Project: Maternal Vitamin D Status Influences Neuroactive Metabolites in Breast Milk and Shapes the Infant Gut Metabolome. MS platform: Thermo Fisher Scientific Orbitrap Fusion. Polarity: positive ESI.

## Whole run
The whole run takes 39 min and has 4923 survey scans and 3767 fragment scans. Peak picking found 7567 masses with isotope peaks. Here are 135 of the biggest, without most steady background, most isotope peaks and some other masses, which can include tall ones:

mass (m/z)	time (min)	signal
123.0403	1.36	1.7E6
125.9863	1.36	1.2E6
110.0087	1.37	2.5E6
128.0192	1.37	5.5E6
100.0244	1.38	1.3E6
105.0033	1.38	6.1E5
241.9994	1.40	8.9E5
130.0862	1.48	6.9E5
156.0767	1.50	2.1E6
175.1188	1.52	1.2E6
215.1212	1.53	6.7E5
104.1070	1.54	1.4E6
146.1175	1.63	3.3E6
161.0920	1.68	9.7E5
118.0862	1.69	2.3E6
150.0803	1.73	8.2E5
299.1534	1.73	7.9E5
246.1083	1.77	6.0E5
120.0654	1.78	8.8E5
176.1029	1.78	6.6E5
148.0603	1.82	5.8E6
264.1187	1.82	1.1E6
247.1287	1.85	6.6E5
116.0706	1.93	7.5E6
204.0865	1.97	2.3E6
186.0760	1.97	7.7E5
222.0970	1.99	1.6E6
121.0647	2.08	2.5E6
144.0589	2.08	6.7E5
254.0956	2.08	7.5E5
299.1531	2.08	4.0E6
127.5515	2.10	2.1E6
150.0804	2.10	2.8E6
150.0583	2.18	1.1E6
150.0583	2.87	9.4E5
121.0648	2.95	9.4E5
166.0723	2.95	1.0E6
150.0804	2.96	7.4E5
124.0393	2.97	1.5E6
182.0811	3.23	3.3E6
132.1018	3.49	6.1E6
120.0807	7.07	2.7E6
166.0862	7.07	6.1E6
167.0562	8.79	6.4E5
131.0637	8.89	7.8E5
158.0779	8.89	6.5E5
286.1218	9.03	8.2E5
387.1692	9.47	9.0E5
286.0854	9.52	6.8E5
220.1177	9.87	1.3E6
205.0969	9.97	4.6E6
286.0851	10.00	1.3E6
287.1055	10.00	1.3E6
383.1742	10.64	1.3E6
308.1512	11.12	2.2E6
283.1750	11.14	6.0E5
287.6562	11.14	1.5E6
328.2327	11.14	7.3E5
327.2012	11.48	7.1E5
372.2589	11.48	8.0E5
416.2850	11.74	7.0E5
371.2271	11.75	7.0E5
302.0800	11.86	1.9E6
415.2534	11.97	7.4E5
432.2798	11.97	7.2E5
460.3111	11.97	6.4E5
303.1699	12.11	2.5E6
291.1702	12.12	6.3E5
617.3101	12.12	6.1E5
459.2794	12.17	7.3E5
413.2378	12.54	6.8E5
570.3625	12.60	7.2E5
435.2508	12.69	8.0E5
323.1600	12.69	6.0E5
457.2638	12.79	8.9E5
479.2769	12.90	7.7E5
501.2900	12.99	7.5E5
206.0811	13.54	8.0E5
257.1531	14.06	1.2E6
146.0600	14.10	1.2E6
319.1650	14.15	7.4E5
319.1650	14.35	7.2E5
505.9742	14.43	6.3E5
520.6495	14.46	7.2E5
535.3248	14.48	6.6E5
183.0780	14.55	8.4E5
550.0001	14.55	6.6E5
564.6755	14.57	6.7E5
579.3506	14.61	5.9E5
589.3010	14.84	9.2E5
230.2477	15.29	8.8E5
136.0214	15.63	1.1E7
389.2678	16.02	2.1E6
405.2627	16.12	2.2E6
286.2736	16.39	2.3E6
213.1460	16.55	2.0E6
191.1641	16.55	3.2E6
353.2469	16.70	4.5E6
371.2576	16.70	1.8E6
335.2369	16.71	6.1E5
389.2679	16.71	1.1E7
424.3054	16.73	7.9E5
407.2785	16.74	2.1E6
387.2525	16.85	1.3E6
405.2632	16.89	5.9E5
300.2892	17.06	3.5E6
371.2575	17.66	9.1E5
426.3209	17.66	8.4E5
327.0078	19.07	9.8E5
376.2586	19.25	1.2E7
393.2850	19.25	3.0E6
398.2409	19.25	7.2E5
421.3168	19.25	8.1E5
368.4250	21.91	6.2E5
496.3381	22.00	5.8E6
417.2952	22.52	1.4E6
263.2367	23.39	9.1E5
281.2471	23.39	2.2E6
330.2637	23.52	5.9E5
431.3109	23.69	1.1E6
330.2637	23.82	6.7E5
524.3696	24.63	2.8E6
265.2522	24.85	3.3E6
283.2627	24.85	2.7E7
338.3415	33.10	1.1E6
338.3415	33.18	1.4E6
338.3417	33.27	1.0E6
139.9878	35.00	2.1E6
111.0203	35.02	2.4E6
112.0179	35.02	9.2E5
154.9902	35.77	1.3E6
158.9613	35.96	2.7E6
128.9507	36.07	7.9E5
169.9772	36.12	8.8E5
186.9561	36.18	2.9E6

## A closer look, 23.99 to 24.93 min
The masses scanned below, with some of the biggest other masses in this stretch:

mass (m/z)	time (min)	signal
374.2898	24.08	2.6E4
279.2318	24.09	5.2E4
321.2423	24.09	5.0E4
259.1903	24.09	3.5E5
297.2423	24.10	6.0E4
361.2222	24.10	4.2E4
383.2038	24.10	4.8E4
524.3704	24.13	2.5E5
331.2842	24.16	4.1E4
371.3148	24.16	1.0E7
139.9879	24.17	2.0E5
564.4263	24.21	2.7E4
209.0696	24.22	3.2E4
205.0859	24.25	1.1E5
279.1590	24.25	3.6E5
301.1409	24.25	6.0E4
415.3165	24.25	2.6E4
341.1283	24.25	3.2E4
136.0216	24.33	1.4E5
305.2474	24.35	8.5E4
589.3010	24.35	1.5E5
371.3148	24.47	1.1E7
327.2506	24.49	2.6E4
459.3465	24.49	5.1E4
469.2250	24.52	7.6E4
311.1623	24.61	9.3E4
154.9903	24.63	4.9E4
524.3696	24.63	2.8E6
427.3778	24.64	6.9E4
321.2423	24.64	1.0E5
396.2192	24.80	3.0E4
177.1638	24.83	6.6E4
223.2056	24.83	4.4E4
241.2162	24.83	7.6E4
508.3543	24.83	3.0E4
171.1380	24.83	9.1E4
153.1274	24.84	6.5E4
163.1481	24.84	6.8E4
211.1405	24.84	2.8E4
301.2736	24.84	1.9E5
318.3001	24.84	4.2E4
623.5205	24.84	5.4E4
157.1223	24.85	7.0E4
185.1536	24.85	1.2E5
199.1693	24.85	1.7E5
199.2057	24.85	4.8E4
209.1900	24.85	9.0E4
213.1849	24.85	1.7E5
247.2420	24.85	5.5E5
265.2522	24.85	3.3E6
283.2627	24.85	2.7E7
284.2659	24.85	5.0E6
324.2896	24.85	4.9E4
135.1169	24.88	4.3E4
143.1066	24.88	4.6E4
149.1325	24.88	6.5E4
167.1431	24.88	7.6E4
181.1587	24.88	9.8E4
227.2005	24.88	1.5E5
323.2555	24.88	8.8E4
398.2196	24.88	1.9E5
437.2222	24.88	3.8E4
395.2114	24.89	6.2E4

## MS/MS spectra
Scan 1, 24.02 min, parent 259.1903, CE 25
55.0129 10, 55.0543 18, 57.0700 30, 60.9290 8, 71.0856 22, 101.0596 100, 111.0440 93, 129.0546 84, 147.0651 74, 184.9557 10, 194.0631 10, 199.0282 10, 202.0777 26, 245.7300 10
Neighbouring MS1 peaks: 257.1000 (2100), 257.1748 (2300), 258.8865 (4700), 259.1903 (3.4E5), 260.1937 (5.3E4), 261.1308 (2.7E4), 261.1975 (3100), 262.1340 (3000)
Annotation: [M+H]+ of C14H26O4; probably Mono(2-ethylhexyl) adipate, CCCCC(CC)COC(=O)CCCCC(=O)O or a near isomer. Likely class: Fatty Acyls.
Peaks: m/z 147.0651 C6H11O4+ (C8H16 lost) | m/z 129.0546 C6H9O3+ (C8H18O lost) | m/z 111.0440 C6H7O2+ | m/z 101.0596 C5H9O2+ (C9H18O2 lost) | m/z 71.0856 C5H11+ (C9H16O4 lost) | m/z 57.0700 C4H9+ | m/z 55.0543 C4H7+
Ranked candidates for C14H26O4 [M+H]+: 20% Mono(2-ethylhexyl) adipate, CCCCC(CC)COC(=O)CCCCC(=O)O | 4% Diisobutyl adipate, CC(C)COC(=O)CCCCC(=O)OCC(C)C | 76% other

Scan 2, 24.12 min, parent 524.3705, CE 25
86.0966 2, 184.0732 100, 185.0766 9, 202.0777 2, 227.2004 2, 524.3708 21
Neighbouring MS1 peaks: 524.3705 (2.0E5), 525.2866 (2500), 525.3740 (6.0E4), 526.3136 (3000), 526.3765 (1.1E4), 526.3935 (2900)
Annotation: Composition C26H55NO7P+; not identified further.
Peaks: m/z 524.3708 C26H55NO7P+ precursor | m/z 184.0732 C5H15NO4P+

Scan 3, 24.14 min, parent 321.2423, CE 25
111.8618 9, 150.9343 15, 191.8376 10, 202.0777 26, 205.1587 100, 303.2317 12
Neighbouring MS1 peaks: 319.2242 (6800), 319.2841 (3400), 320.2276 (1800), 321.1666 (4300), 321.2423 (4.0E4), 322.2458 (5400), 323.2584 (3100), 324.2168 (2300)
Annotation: Tentative composition C20H33O3+.
Peaks: m/z 303.2317 C20H31O2+ (H2O lost) | m/z 205.1587 C14H21O+ (C6H12O2 lost)

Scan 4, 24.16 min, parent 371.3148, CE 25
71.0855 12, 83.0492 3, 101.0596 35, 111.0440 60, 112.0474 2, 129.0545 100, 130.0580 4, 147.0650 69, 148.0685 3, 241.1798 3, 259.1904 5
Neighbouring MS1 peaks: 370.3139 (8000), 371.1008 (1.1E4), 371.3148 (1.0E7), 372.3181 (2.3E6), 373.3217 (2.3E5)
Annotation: Neutral formula C22H42O4 ([M+H]+); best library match Di(2-ethylhexyl) adipate, SMILES C(OC(=O)CCCCC(=O)OCC(CC)CCCC)C(CC)CCCC.
Peaks: m/z 259.1904 C14H27O4+ (C8H16 lost) | m/z 241.1798 C14H25O3+ (C8H18O lost) | m/z 147.0650 C6H11O4+ | m/z 129.0545 C6H9O3+ | m/z 111.0440 C6H7O2+ | m/z 101.0596 C5H9O2+ | m/z 83.0492 C5H7O+ | m/z 71.0855 C5H11+

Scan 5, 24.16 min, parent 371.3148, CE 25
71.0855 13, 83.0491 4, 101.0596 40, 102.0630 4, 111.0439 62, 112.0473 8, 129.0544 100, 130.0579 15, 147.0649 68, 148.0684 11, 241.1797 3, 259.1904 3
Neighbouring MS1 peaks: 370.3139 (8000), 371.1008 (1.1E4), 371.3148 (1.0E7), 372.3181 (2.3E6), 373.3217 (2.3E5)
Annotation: Di(2-ethylhexyl) adipate, C22H42O4, [M+H]+, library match (level 2). SMILES CCCCC(CC)COC(=O)CCCCC(=O)OCC(CC)CCCC.
Peaks: m/z 259.1904 C14H27O4+ (C8H16 lost) | m/z 241.1797 C14H25O3+ (C8H18O lost) | m/z 147.0649 C6H11O4+ | m/z 129.0544 C6H9O3+ | m/z 111.0439 C6H7O2+ | m/z 101.0596 C5H9O2+ | m/z 83.0491 C5H7O+ | m/z 71.0855 C5H11+

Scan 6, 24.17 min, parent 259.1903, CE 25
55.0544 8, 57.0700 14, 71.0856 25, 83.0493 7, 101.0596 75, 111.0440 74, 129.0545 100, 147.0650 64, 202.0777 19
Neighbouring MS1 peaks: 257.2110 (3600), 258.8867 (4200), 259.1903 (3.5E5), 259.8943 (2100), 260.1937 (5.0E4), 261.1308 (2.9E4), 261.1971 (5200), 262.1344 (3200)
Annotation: [M+H]+ of C14H26O4; probably Mono(2-ethylhexyl) adipate, CCCCC(CC)COC(=O)CCCCC(=O)O or a near isomer. Likely class: Fatty Acyls.
Peaks: m/z 147.0650 C6H11O4+ (C8H16 lost) | m/z 129.0545 C6H9O3+ (C8H18O lost) | m/z 111.0440 C6H7O2+ | m/z 101.0596 C5H9O2+ (C9H18O2 lost) | m/z 83.0493 C5H7O+ (C9H20O3 lost) | m/z 71.0856 C5H11+ (C9H16O4 lost) | m/z 57.0700 C4H9+ | m/z 55.0544 C4H7+
Ranked candidates for C14H26O4 [M+H]+: 20% Mono(2-ethylhexyl) adipate, CCCCC(CC)COC(=O)CCCCC(=O)O | 4% Diisobutyl adipate, CC(C)COC(=O)CCCCC(=O)OCC(C)C | 76% other

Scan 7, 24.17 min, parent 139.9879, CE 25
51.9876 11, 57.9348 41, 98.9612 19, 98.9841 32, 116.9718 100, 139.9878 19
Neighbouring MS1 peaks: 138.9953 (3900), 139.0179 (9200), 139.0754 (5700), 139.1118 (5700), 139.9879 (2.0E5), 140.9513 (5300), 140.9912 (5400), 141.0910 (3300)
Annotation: Likely inorganic or metal-containing ion.

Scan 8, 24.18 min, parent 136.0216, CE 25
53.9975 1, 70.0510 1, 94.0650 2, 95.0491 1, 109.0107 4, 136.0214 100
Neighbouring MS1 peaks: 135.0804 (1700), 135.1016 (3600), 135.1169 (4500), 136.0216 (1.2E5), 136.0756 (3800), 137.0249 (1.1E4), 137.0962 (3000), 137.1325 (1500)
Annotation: Composition C7H6NS+; not identified further.

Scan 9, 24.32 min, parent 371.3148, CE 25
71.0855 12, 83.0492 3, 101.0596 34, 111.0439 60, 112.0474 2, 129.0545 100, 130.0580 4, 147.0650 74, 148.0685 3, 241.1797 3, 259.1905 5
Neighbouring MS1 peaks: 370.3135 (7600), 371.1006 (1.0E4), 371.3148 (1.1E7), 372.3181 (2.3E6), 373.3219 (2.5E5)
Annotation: Level 2: Di(2-ethylhexyl) adipate | C22H42O4 | [M+H]+ | CCCCC(CC)COC(=O)CCCCC(=O)OCC(CC)CCCC.
Peaks: m/z 259.1905 C14H27O4+ (C8H16 lost) | m/z 241.1797 C14H25O3+ (C8H18O lost) | m/z 147.0650 C6H11O4+ | m/z 129.0545 C6H9O3+ | m/z 111.0439 C6H7O2+ | m/z 101.0596 C5H9O2+ | m/z 83.0492 C5H7O+ | m/z 71.0855 C5H11+

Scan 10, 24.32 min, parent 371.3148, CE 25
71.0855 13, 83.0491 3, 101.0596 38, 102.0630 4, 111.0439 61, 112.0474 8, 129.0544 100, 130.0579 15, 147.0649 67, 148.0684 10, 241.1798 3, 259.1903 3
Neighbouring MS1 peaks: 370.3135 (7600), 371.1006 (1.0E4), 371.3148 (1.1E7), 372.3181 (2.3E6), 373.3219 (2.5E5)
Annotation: [M+H]+ of Di(2-ethylhexyl) adipate (C22H42O4); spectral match. CCCCC(CC)COC(=O)CCCCC(=O)OCC(CC)CCCC.
Peaks: m/z 259.1903 C14H27O4+ (C8H16 lost) | m/z 241.1798 C14H25O3+ (C8H18O lost) | m/z 147.0649 C6H11O4+ | m/z 129.0544 C6H9O3+ | m/z 111.0439 C6H7O2+ | m/z 101.0596 C5H9O2+ | m/z 83.0491 C5H7O+ | m/z 71.0855 C5H11+

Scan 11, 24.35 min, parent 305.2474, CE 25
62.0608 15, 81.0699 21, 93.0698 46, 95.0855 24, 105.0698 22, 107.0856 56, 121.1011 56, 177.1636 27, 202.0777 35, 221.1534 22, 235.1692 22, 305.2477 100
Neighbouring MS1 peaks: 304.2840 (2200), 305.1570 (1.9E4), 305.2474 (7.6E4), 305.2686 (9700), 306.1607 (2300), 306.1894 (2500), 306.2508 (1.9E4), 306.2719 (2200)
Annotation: Composition C20H33O2+; not identified further.
Peaks: m/z 305.2477 C20H33O2+ precursor | m/z 235.1692 C15H23O2+ (C5H10 lost) | m/z 221.1534 C14H21O2+ (C6H12 lost) | m/z 177.1636 C13H21+ (C7H12O2 lost) | m/z 121.1011 C9H13+ (C11H20O2 lost) | m/z 107.0856 C8H11+ (C12H22O2 lost) | m/z 105.0698 C8H9+ | m/z 95.0855 C7H11+ | m/z 93.0698 C7H9+ | m/z 81.0699 C6H9+

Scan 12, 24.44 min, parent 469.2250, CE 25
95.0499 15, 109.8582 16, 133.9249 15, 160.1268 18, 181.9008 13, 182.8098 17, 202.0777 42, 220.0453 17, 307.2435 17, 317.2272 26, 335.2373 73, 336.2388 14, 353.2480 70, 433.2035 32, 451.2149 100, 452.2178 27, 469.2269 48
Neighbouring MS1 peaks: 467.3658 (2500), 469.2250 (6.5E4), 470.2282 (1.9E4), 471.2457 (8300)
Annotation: Losses from the precursor: H2O to 451.2149, 2 H2O to 433.2035. Formula: undetermined. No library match.

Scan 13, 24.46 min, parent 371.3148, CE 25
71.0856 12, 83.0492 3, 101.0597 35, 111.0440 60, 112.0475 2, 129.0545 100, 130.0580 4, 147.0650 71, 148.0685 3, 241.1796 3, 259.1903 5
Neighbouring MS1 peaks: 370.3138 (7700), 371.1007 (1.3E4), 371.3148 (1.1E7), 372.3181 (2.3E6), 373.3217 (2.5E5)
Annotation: Putatively Di(2-ethylhexyl) adipate (C22H42O4, [M+H]+): CCCCC(CC)COC(=O)CCCCC(=O)OCC(CC)CCCC.
Peaks: m/z 259.1903 C14H27O4+ (C8H16 lost) | m/z 241.1796 C14H25O3+ (C8H18O lost) | m/z 147.0650 C6H11O4+ | m/z 129.0545 C6H9O3+ | m/z 111.0440 C6H7O2+ | m/z 101.0597 C5H9O2+ | m/z 83.0492 C5H7O+ | m/z 71.0856 C5H11+

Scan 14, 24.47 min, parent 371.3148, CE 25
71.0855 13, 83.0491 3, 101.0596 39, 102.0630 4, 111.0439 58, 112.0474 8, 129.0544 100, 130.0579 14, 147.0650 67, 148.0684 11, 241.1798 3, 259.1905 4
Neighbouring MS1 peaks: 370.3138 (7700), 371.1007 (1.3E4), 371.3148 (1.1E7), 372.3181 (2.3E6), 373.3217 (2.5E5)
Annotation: Level 2: Di(2-ethylhexyl) adipate | C22H42O4 | [M+H]+ | CCCCC(CC)COC(=O)CCCCC(=O)OCC(CC)CCCC.
Peaks: m/z 259.1905 C14H27O4+ (C8H16 lost) | m/z 241.1798 C14H25O3+ (C8H18O lost) | m/z 147.0650 C6H11O4+ | m/z 129.0544 C6H9O3+ | m/z 111.0439 C6H7O2+ | m/z 101.0596 C5H9O2+ | m/z 83.0491 C5H7O+ | m/z 71.0855 C5H11+

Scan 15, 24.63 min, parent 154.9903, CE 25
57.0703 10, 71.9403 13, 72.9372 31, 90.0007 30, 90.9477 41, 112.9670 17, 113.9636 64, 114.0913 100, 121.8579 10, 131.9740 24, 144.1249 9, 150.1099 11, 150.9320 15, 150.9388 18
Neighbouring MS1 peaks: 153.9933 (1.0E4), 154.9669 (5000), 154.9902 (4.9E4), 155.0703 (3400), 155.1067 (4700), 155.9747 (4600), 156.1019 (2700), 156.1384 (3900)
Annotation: Formula: undetermined. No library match.

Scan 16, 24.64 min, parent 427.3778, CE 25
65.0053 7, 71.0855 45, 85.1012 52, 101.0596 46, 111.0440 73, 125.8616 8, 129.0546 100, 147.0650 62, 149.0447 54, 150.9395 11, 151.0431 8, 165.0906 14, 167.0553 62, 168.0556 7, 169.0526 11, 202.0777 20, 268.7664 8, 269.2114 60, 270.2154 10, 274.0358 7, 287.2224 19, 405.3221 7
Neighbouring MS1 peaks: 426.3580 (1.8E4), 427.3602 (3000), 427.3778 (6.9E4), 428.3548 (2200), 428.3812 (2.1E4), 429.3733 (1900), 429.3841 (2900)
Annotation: C26H51O4+; most likely C26H50O4 as [M+H]+. No structure assigned.
Peaks: m/z 287.2224 C16H31O4+ (C10H20 lost) | m/z 269.2114 C16H29O3+ (C10H22O lost) | m/z 165.0906 C10H13O2+ | m/z 147.0650 C6H11O4+ | m/z 129.0546 C6H9O3+ | m/z 111.0440 C6H7O2+ | m/z 101.0596 C5H9O2+ | m/z 85.1012 C6H13+ | m/z 71.0855 C5H11+
Ranked candidates for C26H50O4 [M+H]+: 13% bis(8-methylnonyl) hexanedioate, CC(C)CCCCCCCOC(=O)CCCCC(=O)OCCCCCCCC(C)C | 5% didecyl hexanedioate, CCCCCCCCCCOC(=O)CCCCC(=O)OCCCCCCCCCC | 4% CC(C)CCCC(C)CCOC(=O)CCCCC(=O)OCCC(C)CCCC(C)C (in silico) | 4% bis(5-methyl-2-propan-2-ylhexyl) hexanedioate, CC(C)CCC(COC(=O)CCCCC(=O)OCC(CCC(C)C)C(C)C)C(C)C | 4% bis(2-ethyloctyl) hexanedioate, CCCCCCC(CC)COC(=O)CCCCC(=O)OCC(CC)CCCCCC | 70% other

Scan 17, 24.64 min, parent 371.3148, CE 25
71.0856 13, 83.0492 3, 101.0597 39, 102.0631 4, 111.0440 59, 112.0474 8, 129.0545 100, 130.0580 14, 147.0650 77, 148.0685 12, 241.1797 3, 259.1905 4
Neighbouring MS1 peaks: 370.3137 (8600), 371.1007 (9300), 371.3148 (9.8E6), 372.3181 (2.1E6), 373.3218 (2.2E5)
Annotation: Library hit: Di(2-ethylhexyl) adipate; C22H42O4; [M+H]+; CCCCC(CC)COC(=O)CCCCC(=O)OCC(CC)CCCC.
Peaks: m/z 259.1905 C14H27O4+ (C8H16 lost) | m/z 241.1797 C14H25O3+ (C8H18O lost) | m/z 147.0650 C6H11O4+ | m/z 129.0545 C6H9O3+ | m/z 111.0440 C6H7O2+ | m/z 101.0597 C5H9O2+ | m/z 83.0492 C5H7O+ | m/z 71.0856 C5H11+

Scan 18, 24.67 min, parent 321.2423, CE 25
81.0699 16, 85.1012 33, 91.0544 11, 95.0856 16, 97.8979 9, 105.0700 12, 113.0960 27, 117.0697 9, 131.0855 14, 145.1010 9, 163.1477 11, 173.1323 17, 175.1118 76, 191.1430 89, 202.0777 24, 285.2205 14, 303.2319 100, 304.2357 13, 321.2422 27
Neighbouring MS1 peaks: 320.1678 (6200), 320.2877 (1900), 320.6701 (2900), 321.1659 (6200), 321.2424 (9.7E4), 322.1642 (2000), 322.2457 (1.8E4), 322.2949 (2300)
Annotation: Composition C20H33O3+; not identified further.
Peaks: m/z 321.2422 C20H33O3+ precursor | m/z 303.2319 C20H31O2+ (H2O lost) | m/z 285.2205 C20H29O+ (2 H2O lost) | m/z 191.1430 C13H19O+ (C7H14O2 lost) | m/z 175.1118 C12H15O+ (C8H18O2 lost) | m/z 173.1323 C13H17+ (C7H16O3 lost) | m/z 163.1477 C12H19+ (C8H14O3 lost) | m/z 145.1010 C11H13+ (C9H20O3 lost) | m/z 131.0855 C10H11+ (C10H22O3 lost) | m/z 117.0697 C9H9+ | m/z 113.0960 C7H13O+ | m/z 105.0700 C8H9+ | m/z 95.0856 C7H11+ | m/z 91.0544 C7H7+ | m/z 85.1012 C6H13+ | m/z 81.0699 C6H9+

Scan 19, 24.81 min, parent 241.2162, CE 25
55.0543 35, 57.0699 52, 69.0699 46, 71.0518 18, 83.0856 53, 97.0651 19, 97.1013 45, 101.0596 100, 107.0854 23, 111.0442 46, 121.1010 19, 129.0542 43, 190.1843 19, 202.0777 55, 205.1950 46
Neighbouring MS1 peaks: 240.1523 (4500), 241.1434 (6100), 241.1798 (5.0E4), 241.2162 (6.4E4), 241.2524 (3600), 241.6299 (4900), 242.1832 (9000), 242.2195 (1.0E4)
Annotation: C15H29O2+; most likely C15H28O2 as [M+H]+. No structure assigned.
Peaks: m/z 205.1950 C15H25+ (2 H2O lost) | m/z 121.1010 C9H13+ | m/z 107.0854 C8H11+ | m/z 101.0596 C5H9O2+ (C10H20 lost) | m/z 97.1013 C7H13+ (C8H16O2 lost) | m/z 97.0651 C6H9O+ (C9H20O lost) | m/z 83.0856 C6H11+ (C9H18O2 lost) | m/z 69.0699 C5H9+ (C10H20O2 lost) | m/z 57.0699 C4H9+ (C11H20O2 lost) | m/z 55.0543 C4H7+ (C11H22O2 lost)
Ranked candidates for C15H28O2 [M+H]+: 39% Cyclopentadecanolide, O=C1CCCCCCCCCCCCCCO1 | 3% 14-methyl-oxacyclopentadecan-2-one, CC1CCCCCCCCCCCC(=O)OC1 | 58% other

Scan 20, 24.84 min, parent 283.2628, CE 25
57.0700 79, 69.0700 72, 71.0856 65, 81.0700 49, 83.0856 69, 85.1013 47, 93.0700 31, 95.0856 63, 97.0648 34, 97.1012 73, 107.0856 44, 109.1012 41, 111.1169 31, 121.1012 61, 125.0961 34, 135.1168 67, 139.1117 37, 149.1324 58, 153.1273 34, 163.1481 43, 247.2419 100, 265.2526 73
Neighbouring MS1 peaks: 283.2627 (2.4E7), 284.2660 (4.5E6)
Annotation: Composition C18H35O2+; not identified further.
Peaks: m/z 265.2526 C18H33O+ (H2O lost) | m/z 247.2419 C18H31+ (2 H2O lost) | m/z 153.1273 C10H17O+ (C8H18O lost) | m/z 149.1324 C11H17+ | m/z 139.1117 C9H15O+ (C9H20O lost) | m/z 135.1168 C10H15+ | m/z 125.0961 C8H13O+ (C10H22O lost) | m/z 121.1012 C9H13+ | m/z 111.1169 C8H15+ (C10H20O2 lost) | m/z 109.1012 C8H13+ (C10H22O2 lost) | m/z 107.0856 C8H11+ | m/z 97.1012 C7H13+ (C11H22O2 lost) | m/z 97.0648 C6H9O+ (C12H26O lost) | m/z 95.0856 C7H11+ (C11H24O2 lost) | m/z 93.0700 C7H9+ | m/z 85.1013 C6H13+ (C12H22O2 lost) | m/z 83.0856 C6H11+ | m/z 81.0700 C6H9+ | m/z 71.0856 C5H11+ | m/z 69.0700 C5H9+ | m/z 57.0700 C4H9+

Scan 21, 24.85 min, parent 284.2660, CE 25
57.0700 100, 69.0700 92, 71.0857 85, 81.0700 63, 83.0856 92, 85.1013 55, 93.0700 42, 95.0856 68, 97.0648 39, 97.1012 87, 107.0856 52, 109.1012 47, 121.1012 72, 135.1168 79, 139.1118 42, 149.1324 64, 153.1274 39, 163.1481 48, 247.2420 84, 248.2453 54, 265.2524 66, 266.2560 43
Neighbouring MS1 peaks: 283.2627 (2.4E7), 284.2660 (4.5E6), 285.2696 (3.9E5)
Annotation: Composition C18H35O2+; not identified further. What was isolated is the M+1 isotope of that ion.

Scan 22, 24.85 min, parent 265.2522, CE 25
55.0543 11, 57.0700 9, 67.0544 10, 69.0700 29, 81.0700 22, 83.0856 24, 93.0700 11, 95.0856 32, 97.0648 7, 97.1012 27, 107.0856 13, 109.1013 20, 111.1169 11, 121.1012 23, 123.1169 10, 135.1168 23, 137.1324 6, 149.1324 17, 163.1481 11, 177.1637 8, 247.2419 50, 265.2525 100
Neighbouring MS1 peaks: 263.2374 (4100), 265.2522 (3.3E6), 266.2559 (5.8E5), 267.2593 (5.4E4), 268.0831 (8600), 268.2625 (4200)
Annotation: Comes out with scan 20, and the two masses fit one molecule, C18H34O2, as [M+H]+ there and [M+H-H2O]+ here. So this ion is probably C18H33O+.
Peaks: m/z 265.2525 C18H33O+ precursor | m/z 247.2419 C18H31+ (H2O lost) | m/z 177.1637 C13H21+ (C5H12O lost) | m/z 163.1481 C12H19+ (C6H14O lost) | m/z 149.1324 C11H17+ (C7H16O lost) | m/z 137.1324 C10H17+ (C8H16O lost) | m/z 135.1168 C10H15+ (C8H18O lost) | m/z 123.1169 C9H15+ (C9H18O lost) | m/z 121.1012 C9H13+ (C9H20O lost) | m/z 111.1169 C8H15+ (C10H18O lost) | m/z 109.1013 C8H13+ (C10H20O lost) | m/z 107.0856 C8H11+ (C10H22O lost) | m/z 97.1012 C7H13+ (C11H20O lost) | m/z 97.0648 C6H9O+ (C12H24 lost) | m/z 95.0856 C7H11+ (C11H22O lost) | m/z 93.0700 C7H9+ (C11H24O lost) | m/z 83.0856 C6H11+ (C12H22O lost) | m/z 81.0700 C6H9+ (C12H24O lost) | m/z 69.0700 C5H9+ (C13H24O lost) | m/z 67.0544 C5H7+ (C13H26O lost) | m/z 57.0700 C4H9+ | m/z 55.0543 C4H7+

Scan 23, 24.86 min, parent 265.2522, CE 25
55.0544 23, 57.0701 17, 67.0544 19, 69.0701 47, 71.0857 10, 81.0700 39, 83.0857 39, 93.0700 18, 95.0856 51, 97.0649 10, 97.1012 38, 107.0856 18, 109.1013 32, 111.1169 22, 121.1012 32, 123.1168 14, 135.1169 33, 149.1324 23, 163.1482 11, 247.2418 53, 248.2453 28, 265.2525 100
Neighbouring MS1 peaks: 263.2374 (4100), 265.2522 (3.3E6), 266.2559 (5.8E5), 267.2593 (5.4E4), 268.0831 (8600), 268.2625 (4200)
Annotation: Elutes with scan 20, and the two masses fit one molecule, C18H34O2, as [M+H]+ there and [M+H-H2O]+ here. That would make the ion C18H33O+.
Peaks: m/z 265.2525 C18H33O+ precursor | m/z 247.2418 C18H31+ (H2O lost) | m/z 163.1482 C12H19+ (C6H14O lost) | m/z 149.1324 C11H17+ (C7H16O lost) | m/z 135.1169 C10H15+ (C8H18O lost) | m/z 123.1168 C9H15+ (C9H18O lost) | m/z 121.1012 C9H13+ (C9H20O lost) | m/z 111.1169 C8H15+ (C10H18O lost) | m/z 109.1013 C8H13+ (C10H20O lost) | m/z 107.0856 C8H11+ (C10H22O lost) | m/z 97.1012 C7H13+ (C11H20O lost) | m/z 97.0649 C6H9O+ (C12H24 lost) | m/z 95.0856 C7H11+ (C11H22O lost) | m/z 93.0700 C7H9+ (C11H24O lost) | m/z 83.0857 C6H11+ (C12H22O lost) | m/z 81.0700 C6H9+ (C12H24O lost) | m/z 71.0857 C5H11+ (C13H22O lost) | m/z 69.0701 C5H9+ (C13H24O lost) | m/z 67.0544 C5H7+ (C13H26O lost) | m/z 57.0701 C4H9+ | m/z 55.0544 C4H7+

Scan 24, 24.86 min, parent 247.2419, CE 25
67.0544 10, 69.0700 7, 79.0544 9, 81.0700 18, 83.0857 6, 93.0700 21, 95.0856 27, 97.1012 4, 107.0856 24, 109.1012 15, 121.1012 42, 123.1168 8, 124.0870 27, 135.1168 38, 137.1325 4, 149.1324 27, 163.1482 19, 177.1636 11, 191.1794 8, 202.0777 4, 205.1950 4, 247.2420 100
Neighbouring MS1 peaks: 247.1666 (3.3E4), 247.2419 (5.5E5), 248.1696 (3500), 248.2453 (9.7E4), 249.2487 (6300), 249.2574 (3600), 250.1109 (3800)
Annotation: Comes out with scan 20, and the two masses fit one molecule, C18H34O2, as [M+H]+ there and [M+H-2H2O]+ here. That would make the ion C18H31+.
Peaks: m/z 247.2420 C18H31+ precursor | m/z 205.1950 C15H25+ (C3H6 lost) | m/z 191.1794 C14H23+ (C4H8 lost) | m/z 177.1636 C13H21+ (C5H10 lost) | m/z 163.1482 C12H19+ (C6H12 lost) | m/z 149.1324 C11H17+ (C7H14 lost) | m/z 137.1325 C10H17+ (C8H14 lost) | m/z 135.1168 C10H15+ (C8H16 lost) | m/z 123.1168 C9H15+ (C9H16 lost) | m/z 121.1012 C9H13+ (C9H18 lost) | m/z 109.1012 C8H13+ (C10H18 lost) | m/z 107.0856 C8H11+ (C10H20 lost) | m/z 97.1012 C7H13+ (C11H18 lost) | m/z 95.0856 C7H11+ (C11H20 lost) | m/z 93.0700 C7H9+ (C11H22 lost) | m/z 83.0857 C6H11+ (C12H20 lost) | m/z 81.0700 C6H9+ (C12H22 lost) | m/z 79.0544 C6H7+ (C12H24 lost) | m/z 69.0700 C5H9+ (C13H22 lost) | m/z 67.0544 C5H7+ (C13H24 lost)

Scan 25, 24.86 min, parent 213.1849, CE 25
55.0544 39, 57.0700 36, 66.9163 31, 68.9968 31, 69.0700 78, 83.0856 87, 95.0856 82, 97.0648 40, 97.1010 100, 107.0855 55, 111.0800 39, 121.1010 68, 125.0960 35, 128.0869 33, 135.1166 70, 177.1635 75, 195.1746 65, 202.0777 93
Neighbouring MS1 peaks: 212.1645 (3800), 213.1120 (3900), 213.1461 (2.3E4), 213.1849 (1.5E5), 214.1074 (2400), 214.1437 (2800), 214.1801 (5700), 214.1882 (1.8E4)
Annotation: Composition C13H25O2+; not identified further.
Peaks: m/z 195.1746 C13H23O+ (H2O lost) | m/z 177.1635 C13H21+ (2 H2O lost) | m/z 135.1166 C10H15+ | m/z 125.0960 C8H13O+ (C5H12O lost) | m/z 111.0800 C7H11O+ (C6H14O lost) | m/z 107.0855 C8H11+ | m/z 97.1010 C7H13+ (C6H12O2 lost) | m/z 97.0648 C6H9O+ (C7H16O lost) | m/z 95.0856 C7H11+ (C6H14O2 lost) | m/z 83.0856 C6H11+ (C7H14O2 lost) | m/z 69.0700 C5H9+ (C8H16O2 lost) | m/z 57.0700 C4H9+ (C9H16O2 lost) | m/z 55.0544 C4H7+ (C9H18O2 lost)
Ranked candidates: 4% 13-Hydroxytridecanoic acid, O=C(O)CCCCCCCCCCCCO as [M+H-H2O]+ | 4% delta-Tridecalactone, CCCCCCCCC1CCCC(=O)O1 as [M+H]+ | 3% 8-hydroxytridecanoic acid, CCCCCC(O)CCCCCCC(=O)O as [M+H-H2O]+ | 89% other

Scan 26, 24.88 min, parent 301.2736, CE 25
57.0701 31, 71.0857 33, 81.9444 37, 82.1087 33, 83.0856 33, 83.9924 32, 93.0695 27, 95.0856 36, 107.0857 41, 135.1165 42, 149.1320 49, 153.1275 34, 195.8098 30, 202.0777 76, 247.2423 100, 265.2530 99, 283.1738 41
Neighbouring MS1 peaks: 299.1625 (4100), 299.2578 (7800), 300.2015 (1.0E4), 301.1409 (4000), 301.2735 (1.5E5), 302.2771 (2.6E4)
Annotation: Composition C18H37O3+; not identified further.
Peaks: m/z 265.2530 C18H33O+ (2 H2O lost) | m/z 247.2423 C18H31+ (3 H2O lost) | m/z 153.1275 C10H17O+ | m/z 149.1320 C11H17+ | m/z 135.1165 C10H15+ | m/z 107.0857 C8H11+ | m/z 95.0856 C7H11+ | m/z 93.0695 C7H9+ | m/z 83.0856 C6H11+ | m/z 71.0857 C5H11+ | m/z 57.0701 C4H9+
Ranked candidates for C18H36O3 [M+H]+: 13% 18-hydroxyoctadecanoic acid, O=C(O)CCCCCCCCCCCCCCCCCO | 4% 16-hydroxy stearic acid, CCC(O)CCCCCCCCCCCCCCC(=O)O | 83% other

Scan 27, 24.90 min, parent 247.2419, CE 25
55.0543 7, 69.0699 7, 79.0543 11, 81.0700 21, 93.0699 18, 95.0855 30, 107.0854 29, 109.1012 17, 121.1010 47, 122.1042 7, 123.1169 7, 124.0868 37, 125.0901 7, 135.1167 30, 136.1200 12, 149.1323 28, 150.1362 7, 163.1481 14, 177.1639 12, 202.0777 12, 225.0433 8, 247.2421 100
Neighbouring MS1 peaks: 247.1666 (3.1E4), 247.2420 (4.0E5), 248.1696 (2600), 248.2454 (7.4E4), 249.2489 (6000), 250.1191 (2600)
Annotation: Comes out with scan 20, and the two masses fit one molecule, C18H34O2, as [M+H]+ there and [M+H-2H2O]+ here. The ion is then C18H31+.
Peaks: m/z 247.2421 C18H31+ precursor | m/z 177.1639 C13H21+ (C5H10 lost) | m/z 163.1481 C12H19+ (C6H12 lost) | m/z 149.1323 C11H17+ (C7H14 lost) | m/z 135.1167 C10H15+ (C8H16 lost) | m/z 123.1169 C9H15+ (C9H16 lost) | m/z 121.1010 C9H13+ (C9H18 lost) | m/z 109.1012 C8H13+ (C10H18 lost) | m/z 107.0854 C8H11+ (C10H20 lost) | m/z 95.0855 C7H11+ (C11H20 lost) | m/z 93.0699 C7H9+ (C11H22 lost) | m/z 81.0700 C6H9+ (C12H22 lost) | m/z 79.0543 C6H7+ (C12H24 lost) | m/z 69.0699 C5H9+ (C13H22 lost) | m/z 55.0543 C4H7+ (C14H24 lost)

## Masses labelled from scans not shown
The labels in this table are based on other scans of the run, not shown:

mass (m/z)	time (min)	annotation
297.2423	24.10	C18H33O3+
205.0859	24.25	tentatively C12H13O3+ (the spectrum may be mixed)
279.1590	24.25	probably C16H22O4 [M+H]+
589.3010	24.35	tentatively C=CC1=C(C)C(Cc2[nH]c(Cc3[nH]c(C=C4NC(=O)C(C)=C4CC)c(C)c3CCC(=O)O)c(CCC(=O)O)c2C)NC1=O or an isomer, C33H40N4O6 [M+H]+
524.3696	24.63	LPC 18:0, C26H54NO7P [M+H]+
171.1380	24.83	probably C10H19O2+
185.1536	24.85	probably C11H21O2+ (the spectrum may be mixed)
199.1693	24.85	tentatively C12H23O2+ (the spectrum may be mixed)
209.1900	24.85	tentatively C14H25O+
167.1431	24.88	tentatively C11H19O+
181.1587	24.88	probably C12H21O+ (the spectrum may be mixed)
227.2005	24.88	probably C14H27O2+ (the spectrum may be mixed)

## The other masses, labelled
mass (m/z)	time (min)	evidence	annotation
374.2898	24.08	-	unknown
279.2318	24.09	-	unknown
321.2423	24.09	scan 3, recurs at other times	tentatively C20H33O3+ (perhaps background, or a peak's tail)
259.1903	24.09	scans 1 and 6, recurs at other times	likely Mono(2-ethylhexyl) adipate or an isomer, C14H26O4 [M+H]+, usually a lab contaminant (perhaps background, or a peak's tail)
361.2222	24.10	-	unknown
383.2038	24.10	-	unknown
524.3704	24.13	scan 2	C26H55NO7P+
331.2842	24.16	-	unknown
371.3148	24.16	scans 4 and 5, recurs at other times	putatively Di(2-ethylhexyl) adipate, C22H42O4 [M+H]+, usually a lab contaminant (perhaps background, or a peak's tail)
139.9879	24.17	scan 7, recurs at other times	probably an inorganic or metal-containing ion (perhaps background, or a peak's tail)
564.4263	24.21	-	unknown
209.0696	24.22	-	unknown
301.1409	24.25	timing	probably [M+Na]+ of the molecule that gives 279.1590 (C16H22O4)
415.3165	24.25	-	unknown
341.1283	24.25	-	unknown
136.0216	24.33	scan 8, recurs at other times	probably C7H6NS+ (perhaps background, or a peak's tail)
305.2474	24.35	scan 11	C20H33O2+
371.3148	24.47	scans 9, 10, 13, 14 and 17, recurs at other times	putatively Di(2-ethylhexyl) adipate, C22H42O4 [M+H]+, usually a lab contaminant (perhaps background, or a peak's tail)
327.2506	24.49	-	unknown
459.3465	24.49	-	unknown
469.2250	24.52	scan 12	unknown
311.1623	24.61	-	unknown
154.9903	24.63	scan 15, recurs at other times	unknown (perhaps background, or a peak's tail)
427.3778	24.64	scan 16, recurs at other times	probably C26H50O4 [M+H]+ (perhaps background, or a peak's tail)
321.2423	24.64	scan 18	C20H33O3+
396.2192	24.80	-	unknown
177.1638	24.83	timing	probably an in-source fragment of the molecule that gives 213.1849 (C13H25O2+)
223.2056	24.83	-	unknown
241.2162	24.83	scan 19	probably C15H28O2 [M+H]+
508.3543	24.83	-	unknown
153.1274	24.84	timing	probably an in-source fragment of the molecule that gives 301.2736 (C18H36O3)
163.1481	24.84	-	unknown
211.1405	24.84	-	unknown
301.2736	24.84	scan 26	C18H37O3+, which with 323.2555, 318.3001, 265.2522, 623.5205, 135.1169, 149.1325 and 153.1274 fits [M+H]+ of C18H36O3
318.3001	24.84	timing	probably [M+NH4]+ of the molecule that gives 301.2736 (C18H36O3)
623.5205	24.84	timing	probably [2M+Na]+ of the molecule that gives 301.2736 (C18H36O3)
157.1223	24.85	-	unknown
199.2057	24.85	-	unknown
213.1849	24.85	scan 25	C13H25O2+
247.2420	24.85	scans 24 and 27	C18H31+
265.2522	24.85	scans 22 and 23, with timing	probably [M+H-2H2O]+ of the molecule that gives 301.2736 (C18H36O3)
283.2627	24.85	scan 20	C18H35O2+
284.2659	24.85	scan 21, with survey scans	probably an isotope peak of 283.2627
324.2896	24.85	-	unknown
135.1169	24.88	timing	probably an in-source fragment of the molecule that gives 301.2736 (C18H36O3)
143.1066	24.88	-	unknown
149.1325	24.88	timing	probably an in-source fragment of the molecule that gives 301.2736 (C18H36O3)
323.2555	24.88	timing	probably [M+Na]+ of the molecule that gives 301.2736 (C18H36O3)
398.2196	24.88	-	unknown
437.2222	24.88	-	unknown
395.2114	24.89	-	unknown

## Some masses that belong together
- At 24.25 min, 2 masses probably come from one molecule, C16H22O4: 279.1590 [M+H]+ and 301.1409 [M+Na]+.
- At 24.84 min, 8 masses probably come from one molecule, C18H36O3: 301.2736 [M+H]+, 323.2555 [M+Na]+, 318.3001 [M+NH4]+, 265.2522 [M+H-2H2O]+, 623.5205 [2M+Na]+, 135.1169 fragment, 149.1325 fragment and 153.1274 fragment.